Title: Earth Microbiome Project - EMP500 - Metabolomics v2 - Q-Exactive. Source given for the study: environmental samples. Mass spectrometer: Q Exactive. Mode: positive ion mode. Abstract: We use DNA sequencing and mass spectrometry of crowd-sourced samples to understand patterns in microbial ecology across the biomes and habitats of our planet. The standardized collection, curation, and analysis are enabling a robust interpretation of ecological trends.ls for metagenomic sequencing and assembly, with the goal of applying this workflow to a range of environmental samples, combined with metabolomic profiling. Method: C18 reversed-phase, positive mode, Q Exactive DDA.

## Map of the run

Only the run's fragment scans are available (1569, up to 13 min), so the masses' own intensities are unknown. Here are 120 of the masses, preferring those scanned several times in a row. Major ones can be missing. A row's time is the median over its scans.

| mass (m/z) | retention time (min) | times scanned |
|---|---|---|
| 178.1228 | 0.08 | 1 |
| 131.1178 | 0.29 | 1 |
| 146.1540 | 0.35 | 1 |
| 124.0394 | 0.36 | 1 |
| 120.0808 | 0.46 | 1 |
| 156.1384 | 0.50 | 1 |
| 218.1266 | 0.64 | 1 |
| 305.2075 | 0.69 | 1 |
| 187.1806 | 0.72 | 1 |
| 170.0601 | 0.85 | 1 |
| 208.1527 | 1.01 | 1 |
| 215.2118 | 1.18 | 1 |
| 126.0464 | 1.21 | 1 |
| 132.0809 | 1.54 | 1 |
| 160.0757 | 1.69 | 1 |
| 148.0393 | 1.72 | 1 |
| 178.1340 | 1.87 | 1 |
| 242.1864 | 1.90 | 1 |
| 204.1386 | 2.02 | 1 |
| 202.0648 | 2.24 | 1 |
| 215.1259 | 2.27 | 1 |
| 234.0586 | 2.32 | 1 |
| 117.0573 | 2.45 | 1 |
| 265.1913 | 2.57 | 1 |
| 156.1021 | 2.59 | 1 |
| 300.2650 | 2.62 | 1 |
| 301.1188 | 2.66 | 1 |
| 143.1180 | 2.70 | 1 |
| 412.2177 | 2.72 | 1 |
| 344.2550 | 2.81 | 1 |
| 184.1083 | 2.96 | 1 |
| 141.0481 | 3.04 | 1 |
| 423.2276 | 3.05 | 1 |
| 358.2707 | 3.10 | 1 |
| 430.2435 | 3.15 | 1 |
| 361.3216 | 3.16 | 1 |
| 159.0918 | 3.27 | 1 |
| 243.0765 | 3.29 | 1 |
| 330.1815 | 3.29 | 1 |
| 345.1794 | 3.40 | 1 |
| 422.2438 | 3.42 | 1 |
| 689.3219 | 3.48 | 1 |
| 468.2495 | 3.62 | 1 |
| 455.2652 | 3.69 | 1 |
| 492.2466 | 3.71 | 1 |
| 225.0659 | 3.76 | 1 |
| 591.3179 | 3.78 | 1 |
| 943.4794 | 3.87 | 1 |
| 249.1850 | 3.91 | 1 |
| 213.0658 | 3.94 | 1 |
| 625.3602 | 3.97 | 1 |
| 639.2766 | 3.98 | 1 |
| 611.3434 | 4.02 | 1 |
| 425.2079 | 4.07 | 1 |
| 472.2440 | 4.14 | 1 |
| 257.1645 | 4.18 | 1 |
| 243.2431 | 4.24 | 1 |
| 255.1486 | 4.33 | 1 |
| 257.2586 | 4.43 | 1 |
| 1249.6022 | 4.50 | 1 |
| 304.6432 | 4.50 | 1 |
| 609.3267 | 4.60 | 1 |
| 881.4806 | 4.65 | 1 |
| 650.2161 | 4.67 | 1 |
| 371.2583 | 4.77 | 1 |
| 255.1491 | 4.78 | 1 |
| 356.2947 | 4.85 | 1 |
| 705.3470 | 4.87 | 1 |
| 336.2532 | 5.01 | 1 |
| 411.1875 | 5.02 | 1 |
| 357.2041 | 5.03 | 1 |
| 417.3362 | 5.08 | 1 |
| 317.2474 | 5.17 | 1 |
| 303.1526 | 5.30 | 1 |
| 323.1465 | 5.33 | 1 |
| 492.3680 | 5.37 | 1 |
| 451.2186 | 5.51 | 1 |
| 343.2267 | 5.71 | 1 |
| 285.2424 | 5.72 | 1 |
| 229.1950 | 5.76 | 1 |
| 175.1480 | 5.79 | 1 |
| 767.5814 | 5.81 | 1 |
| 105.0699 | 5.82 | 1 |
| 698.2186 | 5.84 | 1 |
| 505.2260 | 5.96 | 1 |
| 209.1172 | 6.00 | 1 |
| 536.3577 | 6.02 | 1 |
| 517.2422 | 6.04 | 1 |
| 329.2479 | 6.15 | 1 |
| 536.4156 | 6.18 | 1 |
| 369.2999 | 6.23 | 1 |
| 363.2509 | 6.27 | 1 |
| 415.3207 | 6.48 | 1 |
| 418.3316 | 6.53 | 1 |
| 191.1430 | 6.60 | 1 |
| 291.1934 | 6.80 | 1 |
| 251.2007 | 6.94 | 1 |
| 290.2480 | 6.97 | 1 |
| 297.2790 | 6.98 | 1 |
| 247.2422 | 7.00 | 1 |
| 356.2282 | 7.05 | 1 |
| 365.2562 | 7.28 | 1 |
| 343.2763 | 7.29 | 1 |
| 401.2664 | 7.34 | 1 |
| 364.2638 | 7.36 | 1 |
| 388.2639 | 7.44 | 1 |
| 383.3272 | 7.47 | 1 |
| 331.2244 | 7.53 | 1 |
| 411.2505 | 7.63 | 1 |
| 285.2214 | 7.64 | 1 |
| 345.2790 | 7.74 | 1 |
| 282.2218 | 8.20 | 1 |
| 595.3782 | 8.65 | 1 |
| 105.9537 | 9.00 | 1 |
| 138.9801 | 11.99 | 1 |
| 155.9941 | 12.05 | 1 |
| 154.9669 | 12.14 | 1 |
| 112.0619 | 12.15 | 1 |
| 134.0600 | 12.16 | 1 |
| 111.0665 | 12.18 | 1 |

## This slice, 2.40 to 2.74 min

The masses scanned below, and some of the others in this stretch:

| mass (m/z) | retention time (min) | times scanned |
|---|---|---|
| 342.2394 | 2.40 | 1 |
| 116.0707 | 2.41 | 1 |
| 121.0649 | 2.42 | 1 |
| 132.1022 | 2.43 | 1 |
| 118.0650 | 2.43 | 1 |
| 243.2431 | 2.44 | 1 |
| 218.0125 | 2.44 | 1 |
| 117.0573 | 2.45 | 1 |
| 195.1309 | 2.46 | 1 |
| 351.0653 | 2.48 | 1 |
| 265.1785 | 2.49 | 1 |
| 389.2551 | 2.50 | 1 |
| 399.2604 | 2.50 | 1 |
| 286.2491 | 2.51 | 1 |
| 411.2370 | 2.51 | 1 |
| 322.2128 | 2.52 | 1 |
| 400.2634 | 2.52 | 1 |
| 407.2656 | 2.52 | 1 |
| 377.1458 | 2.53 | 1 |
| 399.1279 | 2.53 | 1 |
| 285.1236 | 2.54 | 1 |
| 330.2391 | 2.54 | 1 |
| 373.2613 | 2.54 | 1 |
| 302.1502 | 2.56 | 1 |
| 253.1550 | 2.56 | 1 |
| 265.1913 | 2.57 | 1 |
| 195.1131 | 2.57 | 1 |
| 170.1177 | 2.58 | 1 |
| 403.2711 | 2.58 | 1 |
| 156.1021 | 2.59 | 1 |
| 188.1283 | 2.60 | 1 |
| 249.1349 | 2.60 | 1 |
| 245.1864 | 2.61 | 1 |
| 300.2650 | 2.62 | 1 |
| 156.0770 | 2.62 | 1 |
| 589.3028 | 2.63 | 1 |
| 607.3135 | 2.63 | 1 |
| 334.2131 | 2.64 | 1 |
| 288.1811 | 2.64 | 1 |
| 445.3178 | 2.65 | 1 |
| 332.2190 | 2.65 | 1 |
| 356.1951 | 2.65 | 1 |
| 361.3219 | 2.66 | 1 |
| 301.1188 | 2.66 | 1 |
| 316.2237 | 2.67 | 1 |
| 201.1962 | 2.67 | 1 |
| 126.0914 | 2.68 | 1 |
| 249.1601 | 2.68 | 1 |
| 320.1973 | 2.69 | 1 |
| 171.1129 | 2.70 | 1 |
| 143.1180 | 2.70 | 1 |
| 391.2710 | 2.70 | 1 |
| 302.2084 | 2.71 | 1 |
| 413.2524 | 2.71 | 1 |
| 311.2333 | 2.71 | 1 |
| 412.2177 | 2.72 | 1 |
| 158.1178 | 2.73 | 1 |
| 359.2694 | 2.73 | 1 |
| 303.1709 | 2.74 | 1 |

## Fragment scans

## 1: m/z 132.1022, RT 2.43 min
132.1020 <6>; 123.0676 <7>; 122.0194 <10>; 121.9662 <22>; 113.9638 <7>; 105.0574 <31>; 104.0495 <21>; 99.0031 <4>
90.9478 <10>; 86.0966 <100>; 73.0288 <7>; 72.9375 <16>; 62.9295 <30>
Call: Mass differences fit CH2O2 to 86.0966. Likely formula C6H13NO2 ([M+H]+, ion C6H14NO2+).

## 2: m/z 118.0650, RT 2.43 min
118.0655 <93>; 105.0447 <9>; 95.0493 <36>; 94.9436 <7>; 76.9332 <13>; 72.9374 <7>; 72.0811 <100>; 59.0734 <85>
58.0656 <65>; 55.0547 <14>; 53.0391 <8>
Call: The ion is C8H8N+.

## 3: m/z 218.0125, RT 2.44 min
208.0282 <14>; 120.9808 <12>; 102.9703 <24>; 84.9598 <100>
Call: Reads as inorganic or metal-containing ion.

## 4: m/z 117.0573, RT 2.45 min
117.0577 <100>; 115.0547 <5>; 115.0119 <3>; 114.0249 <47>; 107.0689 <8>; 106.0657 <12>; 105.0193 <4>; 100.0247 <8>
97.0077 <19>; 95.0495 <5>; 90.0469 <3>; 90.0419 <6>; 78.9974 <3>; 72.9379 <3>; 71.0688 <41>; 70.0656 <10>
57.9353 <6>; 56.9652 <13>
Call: No formula scored well. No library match.

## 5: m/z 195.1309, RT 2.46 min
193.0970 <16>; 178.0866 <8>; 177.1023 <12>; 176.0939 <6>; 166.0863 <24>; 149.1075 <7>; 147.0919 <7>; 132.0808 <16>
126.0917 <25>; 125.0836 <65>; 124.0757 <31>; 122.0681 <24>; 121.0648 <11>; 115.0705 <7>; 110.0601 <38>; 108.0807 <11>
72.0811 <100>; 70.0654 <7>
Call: No formula scored well. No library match.

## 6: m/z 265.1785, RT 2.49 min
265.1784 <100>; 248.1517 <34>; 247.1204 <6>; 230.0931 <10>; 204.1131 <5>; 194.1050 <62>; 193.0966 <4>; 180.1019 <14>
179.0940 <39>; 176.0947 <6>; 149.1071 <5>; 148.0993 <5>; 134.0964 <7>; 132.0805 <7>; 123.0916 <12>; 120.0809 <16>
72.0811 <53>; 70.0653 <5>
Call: Mass differences fit NH3 to 248.1517. By mass alone: 72.0811 C4H10N+, 70.0653 C4H8N+. No formula scored well. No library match.

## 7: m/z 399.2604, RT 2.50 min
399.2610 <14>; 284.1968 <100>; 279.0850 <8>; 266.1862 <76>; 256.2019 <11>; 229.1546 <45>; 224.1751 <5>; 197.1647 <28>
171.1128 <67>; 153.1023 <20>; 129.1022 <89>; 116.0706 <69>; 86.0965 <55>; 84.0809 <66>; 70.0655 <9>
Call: Likely formula C19H34N4O5 ([M+H]+, ion C19H35N4O5+).

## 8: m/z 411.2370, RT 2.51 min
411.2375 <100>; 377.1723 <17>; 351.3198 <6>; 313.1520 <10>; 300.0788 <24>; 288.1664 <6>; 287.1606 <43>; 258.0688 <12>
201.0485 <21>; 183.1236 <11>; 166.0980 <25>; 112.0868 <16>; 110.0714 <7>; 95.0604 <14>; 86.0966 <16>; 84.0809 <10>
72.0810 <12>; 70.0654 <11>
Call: By mass alone: 166.0980 C8H12N3O+, 112.0868 C5H10N3+, 95.0604 C5H7N2+, 86.0966 C5H12N+, 72.0810 C4H10N+. No formula scored well. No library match.

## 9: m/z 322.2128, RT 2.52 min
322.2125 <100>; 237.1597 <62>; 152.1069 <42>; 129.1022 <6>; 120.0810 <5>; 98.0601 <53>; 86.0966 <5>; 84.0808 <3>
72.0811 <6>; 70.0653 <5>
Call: Likely formula C17H27N3O3 ([M+H]+, ion C17H28N3O3+).

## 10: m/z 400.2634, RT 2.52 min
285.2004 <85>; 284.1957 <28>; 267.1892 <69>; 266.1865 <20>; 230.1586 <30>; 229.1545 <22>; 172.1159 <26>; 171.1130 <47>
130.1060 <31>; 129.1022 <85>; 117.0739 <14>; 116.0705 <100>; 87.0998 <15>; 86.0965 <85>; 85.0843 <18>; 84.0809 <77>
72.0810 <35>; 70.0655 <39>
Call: Likely formula C19H34N4O5 ([M+H]+, ion C19H35N4O5+). What was isolated is the M+1 isotope of that ion.

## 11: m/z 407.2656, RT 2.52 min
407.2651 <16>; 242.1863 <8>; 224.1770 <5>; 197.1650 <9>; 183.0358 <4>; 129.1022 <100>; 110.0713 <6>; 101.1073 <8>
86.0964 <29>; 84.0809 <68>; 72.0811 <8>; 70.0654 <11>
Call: Likely formula C21H34N4O4 ([M+H]+, ion C21H35N4O4+).
Ranked candidates for C21H34N4O4 [M+H]+:
  0.17 Lys-Leu-Phe, CC(C)CC(NC(=O)C(N)CCCCN)C(=O)NC(Cc1ccccc1)C(=O)O
  0.12 Lys-Ile-Phe, CCC(C)C(NC(=O)C(N)CCCCN)C(=O)NC(Cc1ccccc1)C(=O)O
  0.05 Leu-Lys-Phe, CC(C)CC(N)C(=O)NC(CCCCN)C(=O)NC(Cc1ccccc1)C(=O)O
  0.66 not listed

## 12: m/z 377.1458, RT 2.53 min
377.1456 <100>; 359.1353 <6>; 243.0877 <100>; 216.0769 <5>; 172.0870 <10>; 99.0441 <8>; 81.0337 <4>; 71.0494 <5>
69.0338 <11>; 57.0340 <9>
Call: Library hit: Riboflavin; C17H20N4O6; [M+H]+; Cc1cc2nc3c(=O)[nH]c(=O)nc-3n(CC(O)C(O)C(O)CO)c2cc1C.

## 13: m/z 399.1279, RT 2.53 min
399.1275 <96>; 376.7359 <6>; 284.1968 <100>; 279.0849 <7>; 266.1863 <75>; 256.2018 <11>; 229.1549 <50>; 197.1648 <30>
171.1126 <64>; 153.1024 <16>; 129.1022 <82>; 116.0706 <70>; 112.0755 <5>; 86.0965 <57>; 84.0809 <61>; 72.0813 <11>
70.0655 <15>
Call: Appears at about the same time as scan 12, and the two masses fit one molecule, C17H20N4O6, as [M+H]+ there and [M+Na]+ here. That would make the ion C17H20N4NaO6+.

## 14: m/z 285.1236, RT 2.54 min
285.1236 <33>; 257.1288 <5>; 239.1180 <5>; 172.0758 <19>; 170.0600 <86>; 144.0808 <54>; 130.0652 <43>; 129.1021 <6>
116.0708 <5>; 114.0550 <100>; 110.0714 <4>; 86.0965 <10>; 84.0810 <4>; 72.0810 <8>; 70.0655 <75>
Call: The ion is C16H17N2O3+.

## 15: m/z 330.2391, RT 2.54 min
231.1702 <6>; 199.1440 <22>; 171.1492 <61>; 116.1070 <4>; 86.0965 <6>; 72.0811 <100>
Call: Likely formula C16H31N3O4 ([M+H]+, ion C16H32N3O4+).
Ranked candidates for C16H31N3O4 [M+H]+:
  0.29 Val-Val-Leu, CC(C)CC(NC(=O)C(NC(=O)C(N)C(C)C)C(C)C)C(=O)O
  0.18 Val-Val-Ile, CCC(C)C(NC(=O)C(NC(=O)C(N)C(C)C)C(C)C)C(=O)O
  0.53 not listed

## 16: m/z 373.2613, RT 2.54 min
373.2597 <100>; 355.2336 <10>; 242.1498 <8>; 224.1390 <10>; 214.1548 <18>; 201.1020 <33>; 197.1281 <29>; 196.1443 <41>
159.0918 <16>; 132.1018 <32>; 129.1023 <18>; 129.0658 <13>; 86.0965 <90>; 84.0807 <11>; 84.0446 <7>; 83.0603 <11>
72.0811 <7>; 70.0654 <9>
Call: By mass alone: 159.0918 C10H11N2+, 132.1018 C6H14NO2+, 129.1023 C6H13N2O+, 129.0658 C5H9N2O2+, 86.0965 C5H12N+. No formula scored well. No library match.

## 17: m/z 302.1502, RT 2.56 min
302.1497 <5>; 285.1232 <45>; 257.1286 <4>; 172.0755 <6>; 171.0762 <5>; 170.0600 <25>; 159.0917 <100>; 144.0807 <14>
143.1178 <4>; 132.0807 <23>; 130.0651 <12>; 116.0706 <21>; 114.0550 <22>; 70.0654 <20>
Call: Level 3: C16H19N3O3 | [M+H]+ | trp-pro or isomer | NC(Cc1c[nH]c2ccccc12)C(=O)N1CCCC1C(=O)O

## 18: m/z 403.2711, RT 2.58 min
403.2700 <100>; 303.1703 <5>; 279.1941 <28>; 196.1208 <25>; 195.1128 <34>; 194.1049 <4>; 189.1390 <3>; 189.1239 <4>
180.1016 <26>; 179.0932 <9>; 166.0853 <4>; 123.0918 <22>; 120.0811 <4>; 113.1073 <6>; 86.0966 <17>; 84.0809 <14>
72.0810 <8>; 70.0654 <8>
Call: By mass alone: 123.0918 C7H11N2+, 86.0966 C5H12N+, 84.0809 C5H10N+, 72.0810 C4H10N+, 70.0654 C4H8N+. Formula candidates: C22H35N4O3+ 0.09. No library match.

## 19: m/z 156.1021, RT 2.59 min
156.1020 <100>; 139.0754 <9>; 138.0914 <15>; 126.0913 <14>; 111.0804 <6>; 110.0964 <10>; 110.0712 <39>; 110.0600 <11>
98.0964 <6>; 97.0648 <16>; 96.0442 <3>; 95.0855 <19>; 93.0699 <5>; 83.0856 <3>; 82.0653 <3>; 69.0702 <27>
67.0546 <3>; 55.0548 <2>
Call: Mass differences fit H2O to 138.0914, CH2O to 126.0913, CH2O2 to 110.0964, C2H6O to 110.0600. Likely formula C8H13NO2 ([M+H]+, ion C8H14NO2+).

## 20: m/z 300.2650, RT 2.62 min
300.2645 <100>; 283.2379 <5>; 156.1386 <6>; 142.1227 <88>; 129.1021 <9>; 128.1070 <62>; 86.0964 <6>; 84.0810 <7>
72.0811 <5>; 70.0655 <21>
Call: Ion formula probably C16H34N3O2+. This scan alone may not settle the call.

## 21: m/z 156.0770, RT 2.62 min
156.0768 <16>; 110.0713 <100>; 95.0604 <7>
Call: Mass differences fit CH2O2 to 110.0713. Likely histidine, NC(Cc1c[nH]cn1)C(=O)O or a close isomer (C6H9N3O2, [M+H]+).
Ranked candidates for C6H9N3O2 [M+H]+:
  0.45 histidine, NC(Cc1c[nH]cn1)C(=O)O
  0.55 not listed

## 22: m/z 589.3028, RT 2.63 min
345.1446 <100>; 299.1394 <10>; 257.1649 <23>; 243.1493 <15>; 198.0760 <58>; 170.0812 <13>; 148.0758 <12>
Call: [M+H]+ of C33H40N4O6; a weak lead is C=CC1=C(C)C(=O)NC1Cc1[nH]c(Cc2[nH]c3c(c2C)C(=O)CC3=C2NC(C(=O)O)C(C)C2CCC(=O)O)c(CC)c1C or something close to it.
Ranked candidates for C33H40N4O6 [M+H]+:
  0.22 C=CC1=C(C)C(=O)NC1Cc1[nH]c(Cc2[nH]c3c(c2C)C(=O)CC3=C2NC(C(=O)O)C(C)C2CCC(=O)O)c(CC)c1C
  0.04 C=CC1=C(C)C(=O)NC1Cc1[nH]c(Cc2[nH]c3c(c2C)C(=O)CC3=C2NC(CC(=O)O)C(C)C2CC(=O)O)c(CC)c1C
  0.74 not listed

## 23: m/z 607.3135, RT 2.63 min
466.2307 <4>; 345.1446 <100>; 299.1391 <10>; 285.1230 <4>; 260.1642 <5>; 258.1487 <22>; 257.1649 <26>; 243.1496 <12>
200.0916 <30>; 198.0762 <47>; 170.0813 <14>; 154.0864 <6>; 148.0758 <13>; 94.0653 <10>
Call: Ion formula probably C33H43N4O7+. Another ion of the same compound would help confirm this.

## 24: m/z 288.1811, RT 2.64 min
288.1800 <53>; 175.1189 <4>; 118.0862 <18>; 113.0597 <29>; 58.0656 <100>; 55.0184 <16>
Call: Ion formula probably C14H26NO5+.

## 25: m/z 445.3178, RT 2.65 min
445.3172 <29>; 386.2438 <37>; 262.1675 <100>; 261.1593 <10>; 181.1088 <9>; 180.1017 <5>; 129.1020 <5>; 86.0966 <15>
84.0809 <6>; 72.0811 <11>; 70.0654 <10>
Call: Mass differences fit C3H9N to 386.2438. By mass alone: 129.1020 C6H13N2O+, 86.0966 C5H12N+, 84.0809 C5H10N+, 72.0811 C4H10N+, 70.0654 C4H8N+. Formula candidates: C25H41N4O3+ 0.46. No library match.

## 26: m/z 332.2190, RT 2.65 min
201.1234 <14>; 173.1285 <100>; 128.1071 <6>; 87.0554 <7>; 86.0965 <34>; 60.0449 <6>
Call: Likely formula C15H29N3O5 ([M+H]+, ion C15H30N3O5+). Class: Carboxylic acids and derivatives.
Ranked candidates for C15H29N3O5 [M+H]+:
  0.16 Ser-Ile-Ile, CCC(C)C(NC(=O)C(NC(=O)C(N)CO)C(C)CC)C(=O)O
  0.10 Ser-Ile-Leu, CCC(C)C(NC(=O)C(N)CO)C(=O)NC(CC(C)C)C(=O)O
  0.04 Ser-Leu-Leu, CC(C)CC(NC(=O)C(CC(C)C)NC(=O)C(N)CO)C(=O)O
  0.04 Ser-Leu-Ile, CCC(C)C(NC(=O)C(CC(C)C)NC(=O)C(N)CO)C(=O)O
  0.66 not listed

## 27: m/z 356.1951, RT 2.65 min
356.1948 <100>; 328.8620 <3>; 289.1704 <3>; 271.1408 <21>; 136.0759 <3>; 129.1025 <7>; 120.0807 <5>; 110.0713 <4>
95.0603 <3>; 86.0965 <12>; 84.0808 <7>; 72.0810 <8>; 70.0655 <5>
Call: Likely formula C18H27N3O3 ([M+Na]+, ion C18H27N3NaO3+). Another ion of the same compound would help confirm this.

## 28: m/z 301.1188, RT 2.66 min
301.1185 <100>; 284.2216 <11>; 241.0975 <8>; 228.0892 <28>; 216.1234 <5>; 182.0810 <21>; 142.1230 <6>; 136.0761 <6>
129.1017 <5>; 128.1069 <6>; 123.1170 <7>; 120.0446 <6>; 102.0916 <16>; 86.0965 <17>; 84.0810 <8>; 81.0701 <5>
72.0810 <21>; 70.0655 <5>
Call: Mass differences fit C2H4O2 to 241.0975. Ion formula probably C16H17N2O4+. The call may need more than this one scan.

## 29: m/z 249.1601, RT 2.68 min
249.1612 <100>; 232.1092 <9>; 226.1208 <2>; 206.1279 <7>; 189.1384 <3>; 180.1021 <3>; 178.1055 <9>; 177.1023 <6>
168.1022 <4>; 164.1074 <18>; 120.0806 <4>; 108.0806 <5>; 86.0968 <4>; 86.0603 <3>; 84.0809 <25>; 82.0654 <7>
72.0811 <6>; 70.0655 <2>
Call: Mass differences fit C2H4O2 to 189.1384. Ion formula probably C14H21N2O2+.

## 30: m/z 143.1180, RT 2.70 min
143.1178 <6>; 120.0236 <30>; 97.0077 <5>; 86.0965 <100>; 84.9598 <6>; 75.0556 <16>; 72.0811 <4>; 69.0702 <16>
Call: Mass differences fit C5H8 to 75.0556. Ion formula probably C7H15N2O+. May be an in-source fragment.

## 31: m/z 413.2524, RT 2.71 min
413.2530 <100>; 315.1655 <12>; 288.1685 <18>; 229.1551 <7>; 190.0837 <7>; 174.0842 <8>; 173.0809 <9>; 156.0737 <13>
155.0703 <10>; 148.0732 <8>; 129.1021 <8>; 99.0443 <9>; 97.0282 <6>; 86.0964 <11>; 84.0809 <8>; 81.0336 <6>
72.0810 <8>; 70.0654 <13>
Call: By mass alone: 173.0809 C8H13O4+, 155.0703 C8H11O3+, 99.0443 C5H7O2+, 86.0964 C5H12N+, 70.0654 C4H8N+. No formula scored well. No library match.

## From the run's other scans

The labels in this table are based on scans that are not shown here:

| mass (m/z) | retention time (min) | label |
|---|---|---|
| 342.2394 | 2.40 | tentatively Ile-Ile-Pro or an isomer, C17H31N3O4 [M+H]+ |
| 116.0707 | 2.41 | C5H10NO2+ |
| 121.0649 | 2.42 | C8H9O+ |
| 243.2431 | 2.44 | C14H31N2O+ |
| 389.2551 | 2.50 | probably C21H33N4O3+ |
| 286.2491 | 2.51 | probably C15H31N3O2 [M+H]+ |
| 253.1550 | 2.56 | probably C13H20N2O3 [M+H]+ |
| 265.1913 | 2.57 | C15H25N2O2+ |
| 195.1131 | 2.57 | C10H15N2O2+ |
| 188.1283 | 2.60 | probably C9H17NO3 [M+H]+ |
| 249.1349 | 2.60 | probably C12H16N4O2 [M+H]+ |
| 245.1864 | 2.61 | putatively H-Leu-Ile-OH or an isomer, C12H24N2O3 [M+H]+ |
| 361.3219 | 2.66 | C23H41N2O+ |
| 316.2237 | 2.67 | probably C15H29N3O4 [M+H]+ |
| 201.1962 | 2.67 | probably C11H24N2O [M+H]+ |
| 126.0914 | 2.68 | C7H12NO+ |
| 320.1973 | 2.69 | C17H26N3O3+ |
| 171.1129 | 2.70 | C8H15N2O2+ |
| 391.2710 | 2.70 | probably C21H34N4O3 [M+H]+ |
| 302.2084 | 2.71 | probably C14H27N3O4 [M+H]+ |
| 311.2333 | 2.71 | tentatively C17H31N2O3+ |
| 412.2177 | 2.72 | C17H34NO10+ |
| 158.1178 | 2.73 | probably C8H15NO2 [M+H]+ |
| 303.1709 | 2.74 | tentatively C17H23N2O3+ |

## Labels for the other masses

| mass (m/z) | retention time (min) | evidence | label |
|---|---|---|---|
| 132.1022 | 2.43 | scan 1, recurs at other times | probably C6H13NO2 [M+H]+ (perhaps background, or a peak's tail) |
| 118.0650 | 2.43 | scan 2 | probably C8H8N+ |
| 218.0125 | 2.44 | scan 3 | probably an inorganic or metal-containing ion |
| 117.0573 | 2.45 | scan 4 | no label |
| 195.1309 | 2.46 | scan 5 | no label |
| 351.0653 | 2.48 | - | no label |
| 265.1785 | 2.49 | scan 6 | no label |
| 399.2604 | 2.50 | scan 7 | probably C19H34N4O5 [M+H]+ |
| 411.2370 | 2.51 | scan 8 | no label |
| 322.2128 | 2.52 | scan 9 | probably C17H27N3O3 [M+H]+ |
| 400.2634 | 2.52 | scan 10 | perhaps an isotope peak of C19H35N4O5+ |
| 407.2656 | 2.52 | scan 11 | probably C21H34N4O4 [M+H]+ |
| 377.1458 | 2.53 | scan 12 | putatively Riboflavin, C17H20N4O6 [M+H]+ |
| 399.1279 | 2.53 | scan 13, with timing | probably [M+Na]+ of the molecule that gives 377.1458 (putatively Riboflavin) |
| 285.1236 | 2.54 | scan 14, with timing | probably [M+H-NH3]+ of the molecule that gives 302.1502 (tentatively trp-pro or an isomer) |
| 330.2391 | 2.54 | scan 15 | probably C16H31N3O4 [M+H]+ |
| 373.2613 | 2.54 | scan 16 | no label |
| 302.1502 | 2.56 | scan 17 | tentatively trp-pro or an isomer, C16H19N3O3 [M+H]+ |
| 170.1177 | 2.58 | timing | probably [M+H-H2O]+ of the molecule that gives 188.1283 (C9H17NO3) |
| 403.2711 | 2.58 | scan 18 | no label |
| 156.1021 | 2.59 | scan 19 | probably C8H13NO2 [M+H]+ |
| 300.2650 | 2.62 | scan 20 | tentatively C16H34N3O2+ |
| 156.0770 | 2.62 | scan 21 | likely histidine or an isomer, C6H9N3O2 [M+H]+ |
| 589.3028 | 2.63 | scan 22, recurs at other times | tentatively C=CC1=C(C)C(=O)NC1Cc1[nH]c(Cc2[nH]c3c(c2C)C(=O)CC3=C2NC(C(=O)O)C(C)C2CCC(=O)O)c(CC)c1C or an isomer, C33H40N4O6 [M+H]+ (perhaps background, or a peak's tail) |
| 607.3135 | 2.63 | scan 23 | tentatively C33H43N4O7+ |
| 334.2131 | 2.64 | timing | probably [M+H]+ of the molecule that gives 356.1951 (C18H27N3O3) |
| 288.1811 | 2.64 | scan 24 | tentatively C14H26NO5+ |
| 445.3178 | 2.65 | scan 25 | no label |
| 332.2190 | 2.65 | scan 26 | probably C15H29N3O5 [M+H]+ |
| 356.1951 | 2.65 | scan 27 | probably C18H27N3O3 [M+Na]+ |
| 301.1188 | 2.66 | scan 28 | tentatively C16H17N2O4+ |
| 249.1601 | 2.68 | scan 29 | tentatively C14H21N2O2+ |
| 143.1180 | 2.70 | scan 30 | tentatively C7H15N2O+ |
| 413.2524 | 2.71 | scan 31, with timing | probably [M+Na]+ of the molecule that gives 391.2710 (C21H34N4O3) |
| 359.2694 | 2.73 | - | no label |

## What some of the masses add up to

- At 2.53 min, 2 masses probably come from one molecule, putatively Riboflavin (C17H20N4O6): 377.1458 [M+H]+ and 399.1279 [M+Na]+.
- At 2.56 min, 2 masses probably come from one molecule, tentatively trp-pro or an isomer (C16H19N3O3): 302.1502 [M+H]+ and 285.1236 [M+H-NH3]+.
- At 2.60 min, 2 masses probably come from one molecule, C9H17NO3: 188.1283 [M+H]+ and 170.1177 [M+H-H2O]+.
- At 2.65 min, 2 masses probably come from one molecule, C18H27N3O3: 356.1951 [M+Na]+ and 334.2131 [M+H]+.
- At 2.70 min, 2 masses probably come from one molecule, C21H34N4O3: 391.2710 [M+H]+ and 413.2524 [M+Na]+.